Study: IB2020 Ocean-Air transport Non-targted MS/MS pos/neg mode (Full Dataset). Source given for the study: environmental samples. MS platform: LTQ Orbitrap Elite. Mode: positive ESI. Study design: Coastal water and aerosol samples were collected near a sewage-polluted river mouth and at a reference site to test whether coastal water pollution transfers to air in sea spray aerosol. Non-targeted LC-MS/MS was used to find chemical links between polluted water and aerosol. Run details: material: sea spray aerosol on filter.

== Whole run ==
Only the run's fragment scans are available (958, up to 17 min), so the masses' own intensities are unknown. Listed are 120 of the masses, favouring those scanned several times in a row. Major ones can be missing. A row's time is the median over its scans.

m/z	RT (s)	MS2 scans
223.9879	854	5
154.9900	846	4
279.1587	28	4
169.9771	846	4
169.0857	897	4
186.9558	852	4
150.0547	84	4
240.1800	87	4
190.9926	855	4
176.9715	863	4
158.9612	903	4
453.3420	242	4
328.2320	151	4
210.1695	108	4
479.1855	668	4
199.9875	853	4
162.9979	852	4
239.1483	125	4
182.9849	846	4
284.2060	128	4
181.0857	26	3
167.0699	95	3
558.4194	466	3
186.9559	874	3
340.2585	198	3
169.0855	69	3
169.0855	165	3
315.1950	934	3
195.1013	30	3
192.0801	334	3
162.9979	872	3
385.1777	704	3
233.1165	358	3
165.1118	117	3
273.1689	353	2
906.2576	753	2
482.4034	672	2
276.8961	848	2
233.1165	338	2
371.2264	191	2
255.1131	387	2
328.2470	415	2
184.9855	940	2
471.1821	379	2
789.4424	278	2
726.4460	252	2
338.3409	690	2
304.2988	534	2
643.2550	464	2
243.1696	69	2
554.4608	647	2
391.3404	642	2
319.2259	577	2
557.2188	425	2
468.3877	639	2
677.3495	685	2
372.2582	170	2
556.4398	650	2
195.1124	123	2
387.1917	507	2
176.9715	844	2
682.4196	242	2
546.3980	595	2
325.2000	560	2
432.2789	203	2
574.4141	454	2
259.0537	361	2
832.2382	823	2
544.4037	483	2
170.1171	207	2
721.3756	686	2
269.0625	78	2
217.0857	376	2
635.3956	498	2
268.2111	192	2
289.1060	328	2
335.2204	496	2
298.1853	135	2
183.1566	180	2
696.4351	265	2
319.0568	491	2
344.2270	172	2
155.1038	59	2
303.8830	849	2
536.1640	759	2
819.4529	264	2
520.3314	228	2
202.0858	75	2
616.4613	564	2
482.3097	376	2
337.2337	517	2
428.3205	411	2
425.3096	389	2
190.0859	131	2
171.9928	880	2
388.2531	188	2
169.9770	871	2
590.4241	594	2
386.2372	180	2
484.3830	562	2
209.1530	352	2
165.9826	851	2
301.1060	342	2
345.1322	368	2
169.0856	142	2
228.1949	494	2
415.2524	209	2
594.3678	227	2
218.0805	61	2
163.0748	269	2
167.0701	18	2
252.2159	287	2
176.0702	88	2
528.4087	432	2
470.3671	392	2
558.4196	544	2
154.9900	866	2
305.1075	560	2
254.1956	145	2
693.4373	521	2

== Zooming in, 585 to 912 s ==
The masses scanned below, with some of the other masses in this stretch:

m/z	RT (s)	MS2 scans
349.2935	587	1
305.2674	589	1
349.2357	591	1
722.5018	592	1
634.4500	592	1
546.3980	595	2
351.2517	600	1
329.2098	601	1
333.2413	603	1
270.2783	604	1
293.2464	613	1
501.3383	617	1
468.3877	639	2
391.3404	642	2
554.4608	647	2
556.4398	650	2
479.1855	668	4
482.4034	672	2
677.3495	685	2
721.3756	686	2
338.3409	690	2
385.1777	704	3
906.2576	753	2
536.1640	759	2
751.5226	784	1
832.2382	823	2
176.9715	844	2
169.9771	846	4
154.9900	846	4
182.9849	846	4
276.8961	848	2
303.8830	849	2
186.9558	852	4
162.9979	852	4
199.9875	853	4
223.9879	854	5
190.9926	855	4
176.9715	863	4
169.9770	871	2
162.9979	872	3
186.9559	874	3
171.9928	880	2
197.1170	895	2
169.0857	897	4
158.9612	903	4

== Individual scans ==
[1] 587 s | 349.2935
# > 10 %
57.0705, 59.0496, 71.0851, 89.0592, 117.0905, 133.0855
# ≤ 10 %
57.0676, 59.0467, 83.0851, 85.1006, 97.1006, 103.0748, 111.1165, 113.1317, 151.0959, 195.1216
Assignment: Ion C19H41O5+, likely [M+H]+ of C19H40O5; structure open. Likely class: Organooxygen compounds.
Peak assignments: 57.0705 = C4H9+; 59.0496 = C3H7O+; 71.0851 = C5H11+; 83.0851 = C6H11+; 85.1006 = C6H13+; 97.1006 = C7H13+; 103.0748 = C5H11O2+; 111.1165 = C8H15+; 113.1317 = C8H17+; 117.0905 = C6H13O2+; 151.0959 = C6H15O4+; 195.1216 = C8H19O5+

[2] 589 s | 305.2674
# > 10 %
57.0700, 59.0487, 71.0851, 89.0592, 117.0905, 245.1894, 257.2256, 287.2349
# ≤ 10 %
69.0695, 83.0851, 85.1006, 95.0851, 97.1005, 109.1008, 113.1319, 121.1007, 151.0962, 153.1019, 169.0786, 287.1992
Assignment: Ion C17H37O4+, likely [M+H]+ of C17H36O4; structure open.
Peak assignments: 57.0700 = C4H9+; 59.0487 = C3H7O+; 69.0695 = C5H9+; 71.0851 = C5H11+; 83.0851 = C6H11+; 85.1006 = C6H13+; 95.0851 = C7H11+; 97.1005 = C7H13+; 109.1008 = C8H13+; 113.1319 = C8H17+; 117.0905 = C6H13O2+; 121.1007 = C9H13+; 151.0962 = C6H15O4+
Candidates for C17H36O4 [M+H]+, with the chance of each: CCCCC(CC)COCC(C)OCC(C)OCC(C)O (9%); 2-[2-(2-undecoxyethoxy)ethoxy]ethanol, CCCCCCCCCCCOCCOCCOCCO (7%); 2-[2-[2-(2-ethylhexoxy)propoxy]propoxy]propan-1-ol, CCCCC(CC)COC(C)COC(C)COC(C)CO (6%); none of these (78%)

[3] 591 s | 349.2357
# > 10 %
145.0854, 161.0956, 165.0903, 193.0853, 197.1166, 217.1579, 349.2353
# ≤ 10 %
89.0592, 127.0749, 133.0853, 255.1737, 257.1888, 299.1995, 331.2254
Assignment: Ion formula C21H33O4+; adduct and structure open. Possibly formed in the source.
Peak assignments: 127.0749 = C7H11O2+; 145.0854 = C7H13O3+; 161.0956 = C11H13O+; 165.0903 = C10H13O2+; 193.0853 = C11H13O3+; 197.1166 = C11H17O3+; 217.1579 = C15H21O+; 255.1737 = C18H23O+; 257.1888 = C18H25O+ (loss of C3H8O3); 299.1995 = C20H27O2+; 331.2254 = C21H31O3+ (loss of H2O); 349.2353 = C21H33O4+ precursor

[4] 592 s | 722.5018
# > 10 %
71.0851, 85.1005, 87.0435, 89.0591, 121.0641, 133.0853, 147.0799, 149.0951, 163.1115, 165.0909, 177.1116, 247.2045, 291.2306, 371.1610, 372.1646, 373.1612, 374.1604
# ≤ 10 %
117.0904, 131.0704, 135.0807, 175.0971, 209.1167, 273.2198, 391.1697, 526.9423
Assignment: Ion formula C37H72NO12+; adduct and structure open. Likely class: Phenol ethers.
Peak assignments: 71.0851 = C5H11+; 85.1005 = C6H13+; 87.0435 = C4H7O2+; 89.0591 = C4H9O2+; 117.0904 = C6H13O2+; 121.0641 = C8H9O+; 131.0704 = C6H11O3+; 133.0853 = C6H13O3+; 135.0807 = C9H11O+; 147.0799 = C10H11O+; 149.0951 = C10H13O+; 163.1115 = C11H15O+; 165.0909 = C10H13O2+; 177.1116 = C8H17O4+; 209.1167 = C12H17O3+; 247.2045 = C17H27O+; 273.2198 = C19H29O+; 291.2306 = C19H31O2+; 372.1646 = C17H26NO8+

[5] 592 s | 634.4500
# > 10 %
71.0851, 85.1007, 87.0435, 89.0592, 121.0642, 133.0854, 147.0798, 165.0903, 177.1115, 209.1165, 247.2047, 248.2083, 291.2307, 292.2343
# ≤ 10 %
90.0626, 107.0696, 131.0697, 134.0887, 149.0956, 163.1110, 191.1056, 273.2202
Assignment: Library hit: Nonoxynol-9; C33H60O10; [M+NH4]+; CCCCCCCCCc1ccc(OCCOCCOCCOCCOCCOCCOCCOCCOCCO)cc1.
Peak assignments: 71.0851 = C5H11+; 85.1007 = C6H13+; 87.0435 = C4H7O2+; 89.0592 = C4H9O2+; 107.0696 = C4H11O3+; 121.0642 = C8H9O+; 131.0697 = C6H11O3+; 133.0854 = C6H13O3+; 147.0798 = C10H11O+; 149.0956 = C10H13O+; 163.1110 = C11H15O+; 165.0903 = C10H13O2+; 177.1115 = C8H17O4+; 191.1056 = C12H15O2+; 209.1165 = C12H17O3+; 247.2047 = C17H27O+; 273.2202 = C19H29O+; 291.2307 = C19H31O2+

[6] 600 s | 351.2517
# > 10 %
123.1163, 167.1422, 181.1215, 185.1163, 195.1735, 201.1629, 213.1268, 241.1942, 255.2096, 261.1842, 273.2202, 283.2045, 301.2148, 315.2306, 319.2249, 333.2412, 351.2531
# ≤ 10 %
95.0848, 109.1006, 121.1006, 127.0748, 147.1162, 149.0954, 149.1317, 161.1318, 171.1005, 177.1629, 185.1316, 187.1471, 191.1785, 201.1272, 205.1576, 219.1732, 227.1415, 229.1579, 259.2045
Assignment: Ion formula C21H35O4+; adduct and structure open.
Peak assignments: 95.0848 = C7H11+; 109.1006 = C8H13+; 121.1006 = C9H13+; 123.1163 = C9H15+; 127.0748 = C7H11O2+; 147.1162 = C11H15+; 149.0954 = C10H13O+; 149.1317 = C11H17+; 161.1318 = C12H17+; 167.1422 = C11H19O+; 171.1005 = C9H15O3+; 177.1629 = C13H21+; 181.1215 = C11H17O2+; 185.1163 = C10H17O3+; 185.1316 = C14H17+; 187.1471 = C14H19+; 191.1785 = C14H23+; 195.1735 = C13H23O+; 201.1629 = C15H21+; 205.1576 = C14H21O+; 219.1732 = C15H23O+; 241.1942 = C18H25+; 255.2096 = C19H27+; 259.2045 = C18H27O+ (loss of C3H8O3); 261.1842 = C17H25O2+ (loss of C4H10O2); 273.2202 = C19H29O+ (loss of C2H6O3); 283.2045 = C20H27O+; 301.2148 = C20H29O2+; 315.2306 = C21H31O2+ (loss of 2 H2O); 319.2249 = C20H31O3+ (loss of CH4O); 333.2412 = C21H33O3+ (loss of H2O); 351.2531 = C21H35O4+ precursor

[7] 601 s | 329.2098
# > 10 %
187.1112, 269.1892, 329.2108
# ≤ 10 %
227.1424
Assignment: Ion formula C21H29O3+; adduct and structure open. Likely class: Prenol lipids.
Peak assignments: 187.1112 = C13H15O+; 227.1424 = C16H19O+; 269.1892 = C19H25O+ (loss of C2H4O2); 329.2108 = C21H29O3+ precursor

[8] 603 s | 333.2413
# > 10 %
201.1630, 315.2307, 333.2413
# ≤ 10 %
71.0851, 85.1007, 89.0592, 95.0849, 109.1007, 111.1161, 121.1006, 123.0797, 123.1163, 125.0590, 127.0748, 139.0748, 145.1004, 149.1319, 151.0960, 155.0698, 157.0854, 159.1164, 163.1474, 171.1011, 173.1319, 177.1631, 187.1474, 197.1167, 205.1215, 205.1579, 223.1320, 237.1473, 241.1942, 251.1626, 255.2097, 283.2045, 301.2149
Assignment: Ion formula C21H33O3+; adduct and structure open.
Peak assignments: 71.0851 = C5H11+; 85.1007 = C6H13+; 95.0849 = C7H11+; 109.1007 = C8H13+; 111.1161 = C8H15+; 121.1006 = C9H13+; 123.0797 = C8H11O+; 123.1163 = C9H15+; 125.0590 = C7H9O2+; 127.0748 = C7H11O2+; 139.0748 = C8H11O2+; 145.1004 = C11H13+; 149.1319 = C11H17+; 155.0698 = C8H11O3+; 157.0854 = C8H13O3+; 159.1164 = C12H15+; 163.1474 = C12H19+; 171.1011 = C9H15O3+; 173.1319 = C13H17+; 177.1631 = C13H21+; 187.1474 = C14H19+; 197.1167 = C11H17O3+; 201.1630 = C15H21+; 205.1215 = C13H17O2+; 205.1579 = C14H21O+; 223.1320 = C13H19O3+; 237.1473 = C14H21O3+ (loss of C7H12); 241.1942 = C18H25+ (loss of C3H8O3); 251.1626 = C15H23O3+ (loss of C6H10); 255.2097 = C19H27+ (loss of C2H6O3); 283.2045 = C20H27O+; 301.2149 = C20H29O2+ (loss of CH4O); 315.2307 = C21H31O2+ (loss of H2O); 333.2413 = C21H33O3+ precursor

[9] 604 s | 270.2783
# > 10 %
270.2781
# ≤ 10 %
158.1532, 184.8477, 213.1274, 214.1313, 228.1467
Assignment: Ion C17H36NO+, likely [M+H]+ of C17H35NO; structure open.
Peak assignments: 158.1532 = C9H20NO+; 270.2781 = C17H36NO+ precursor

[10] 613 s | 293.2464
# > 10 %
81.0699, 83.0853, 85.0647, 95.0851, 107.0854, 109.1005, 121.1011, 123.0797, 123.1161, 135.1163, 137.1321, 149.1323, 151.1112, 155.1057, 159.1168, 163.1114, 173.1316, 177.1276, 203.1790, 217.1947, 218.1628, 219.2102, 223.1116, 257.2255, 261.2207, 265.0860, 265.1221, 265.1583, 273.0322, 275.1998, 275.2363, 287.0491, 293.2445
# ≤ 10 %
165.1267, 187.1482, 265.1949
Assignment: Mass differences fit H2O to 275.2363, CH4O to 261.2207, 2 H2O to 257.2255. Low-mass fragments fit 165.1267 C11H17O+, 163.1114 C11H15O+, 155.1057 C9H15O2+, 151.1112 C10H15O+, 149.1323 C11H17+, 137.1321 C10H17+, 135.1163 C10H15+, 123.1161 C9H15+, 123.0797 C8H11O+, 121.1011 C9H13+, 109.1005 C8H13+, 107.0854 C8H11+, 95.0851 C7H11+, 85.0647 C5H9O+, 83.0853 C6H11+, 81.0699 C6H9+.

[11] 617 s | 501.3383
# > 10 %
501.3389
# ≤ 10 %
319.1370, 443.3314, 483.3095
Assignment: Ion formula C25H50NaO8+; adduct and structure open.
Peak assignments: 443.3314 = C23H48NaO6+ (loss of C2H2O2); 501.3389 = C25H50NaO8+ precursor
Candidates for C25H50O8 [M+Na]+, with the chance of each: CCCCCCCCCCCCCOCCOCCOCCOCCOCCOCC(=O)O (14%); none of these (86%)

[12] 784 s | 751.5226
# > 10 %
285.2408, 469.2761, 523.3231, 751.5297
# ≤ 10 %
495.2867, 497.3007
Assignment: Tentative formulas, best first: C43H76O8P+ 0.18.

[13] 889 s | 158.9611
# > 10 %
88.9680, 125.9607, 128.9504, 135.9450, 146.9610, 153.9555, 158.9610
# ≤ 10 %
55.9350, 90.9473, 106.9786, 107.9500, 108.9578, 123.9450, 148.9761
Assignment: Reads as inorganic or metal-containing ion.

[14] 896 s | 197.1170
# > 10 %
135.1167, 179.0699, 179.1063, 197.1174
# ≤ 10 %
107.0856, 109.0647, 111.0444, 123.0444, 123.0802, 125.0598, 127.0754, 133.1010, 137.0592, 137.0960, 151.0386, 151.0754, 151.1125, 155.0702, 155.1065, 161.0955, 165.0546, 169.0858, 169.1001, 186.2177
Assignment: [M+H]+ of C11H16O3; a weak lead is Loliolide, CC1(C)CC(O)CC2(C)OC(=O)C=C12 or something close to it.
Peak assignments: 107.0856 = C8H11+ (loss of C3H6O3); 109.0647 = C7H9O+ (loss of C4H8O2); 111.0444 = C6H7O2+ (loss of C5H10O); 123.0444 = C7H7O2+ (loss of C4H10O); 123.0802 = C8H11O+ (loss of C3H6O2); 125.0598 = C7H9O2+ (loss of C4H8O); 127.0754 = C7H11O2+ (loss of C4H6O); 133.1010 = C10H13+ (loss of CH2O2 + H2O); 135.1167 = C10H15+ (loss of CH2O3); 137.0592 = C8H9O2+ (loss of C3H8O); 137.0960 = C9H13O+ (loss of C2H4O2); 151.0754 = C9H11O2+ (loss of C2H6O); 155.0702 = C8H11O3+ (loss of C3H6); 155.1065 = C9H15O2+ (loss of C2H2O); 161.0955 = C11H13O+ (loss of 2 H2O); 169.0858 = C9H13O3+ (loss of C2H4); 179.1063 = C11H15O2+ (loss of H2O); 197.1174 = C11H17O3+ precursor
Candidates for C11H16O3 [M+H]+, with the chance of each: Loliolide, CC1(C)CC(O)CC2(C)OC(=O)C=C12 (25%); none of these (75%)

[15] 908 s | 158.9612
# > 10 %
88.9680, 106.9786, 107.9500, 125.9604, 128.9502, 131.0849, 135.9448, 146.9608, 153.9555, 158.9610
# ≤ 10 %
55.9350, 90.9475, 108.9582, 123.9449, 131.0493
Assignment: Reads as inorganic or metal-containing ion.

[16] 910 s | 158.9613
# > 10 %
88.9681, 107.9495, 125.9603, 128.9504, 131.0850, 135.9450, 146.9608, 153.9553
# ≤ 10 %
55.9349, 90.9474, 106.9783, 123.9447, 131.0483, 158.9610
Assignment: Reads as salt cluster ion.

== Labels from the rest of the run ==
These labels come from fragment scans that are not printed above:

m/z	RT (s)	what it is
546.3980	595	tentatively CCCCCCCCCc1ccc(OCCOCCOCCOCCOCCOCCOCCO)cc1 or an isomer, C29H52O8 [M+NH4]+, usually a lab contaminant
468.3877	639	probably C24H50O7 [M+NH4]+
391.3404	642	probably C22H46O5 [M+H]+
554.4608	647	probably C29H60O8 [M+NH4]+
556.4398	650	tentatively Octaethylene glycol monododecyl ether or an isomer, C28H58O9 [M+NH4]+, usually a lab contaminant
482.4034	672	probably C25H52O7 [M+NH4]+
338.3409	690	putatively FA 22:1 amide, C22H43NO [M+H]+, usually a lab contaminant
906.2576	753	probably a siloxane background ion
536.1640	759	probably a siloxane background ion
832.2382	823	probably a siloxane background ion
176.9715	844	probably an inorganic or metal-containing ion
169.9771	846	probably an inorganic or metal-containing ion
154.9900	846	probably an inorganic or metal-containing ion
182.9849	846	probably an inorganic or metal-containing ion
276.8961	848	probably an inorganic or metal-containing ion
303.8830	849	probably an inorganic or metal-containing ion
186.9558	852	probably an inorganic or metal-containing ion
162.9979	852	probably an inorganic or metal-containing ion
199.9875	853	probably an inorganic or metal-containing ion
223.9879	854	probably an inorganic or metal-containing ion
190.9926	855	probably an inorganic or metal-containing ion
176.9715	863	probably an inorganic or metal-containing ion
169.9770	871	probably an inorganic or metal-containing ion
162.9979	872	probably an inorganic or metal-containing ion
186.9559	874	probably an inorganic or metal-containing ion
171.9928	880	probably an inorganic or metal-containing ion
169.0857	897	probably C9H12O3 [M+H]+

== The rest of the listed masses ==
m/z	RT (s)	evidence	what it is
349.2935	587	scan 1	probably C19H40O5 [M+H]+
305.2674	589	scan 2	probably C17H36O4 [M+H]+
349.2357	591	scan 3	C21H33O4+
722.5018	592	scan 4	C37H72NO12+, in a PEG-type series, so probably a contaminant
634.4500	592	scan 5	putatively Nonoxynol-9, C33H60O10 [M+NH4]+, usually a lab contaminant
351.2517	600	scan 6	C21H35O4+
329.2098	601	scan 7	C21H29O3+
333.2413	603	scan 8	C21H33O3+
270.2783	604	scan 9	probably C17H35NO [M+H]+
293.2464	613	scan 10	no label
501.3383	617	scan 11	C25H50NaO8+
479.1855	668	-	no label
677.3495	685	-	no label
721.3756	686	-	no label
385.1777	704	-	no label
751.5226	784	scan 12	no label
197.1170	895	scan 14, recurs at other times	tentatively Loliolide or an isomer, C11H16O3 [M+H]+ (perhaps background, or a peak's tail)
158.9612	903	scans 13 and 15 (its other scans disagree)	probably an inorganic or metal-containing ion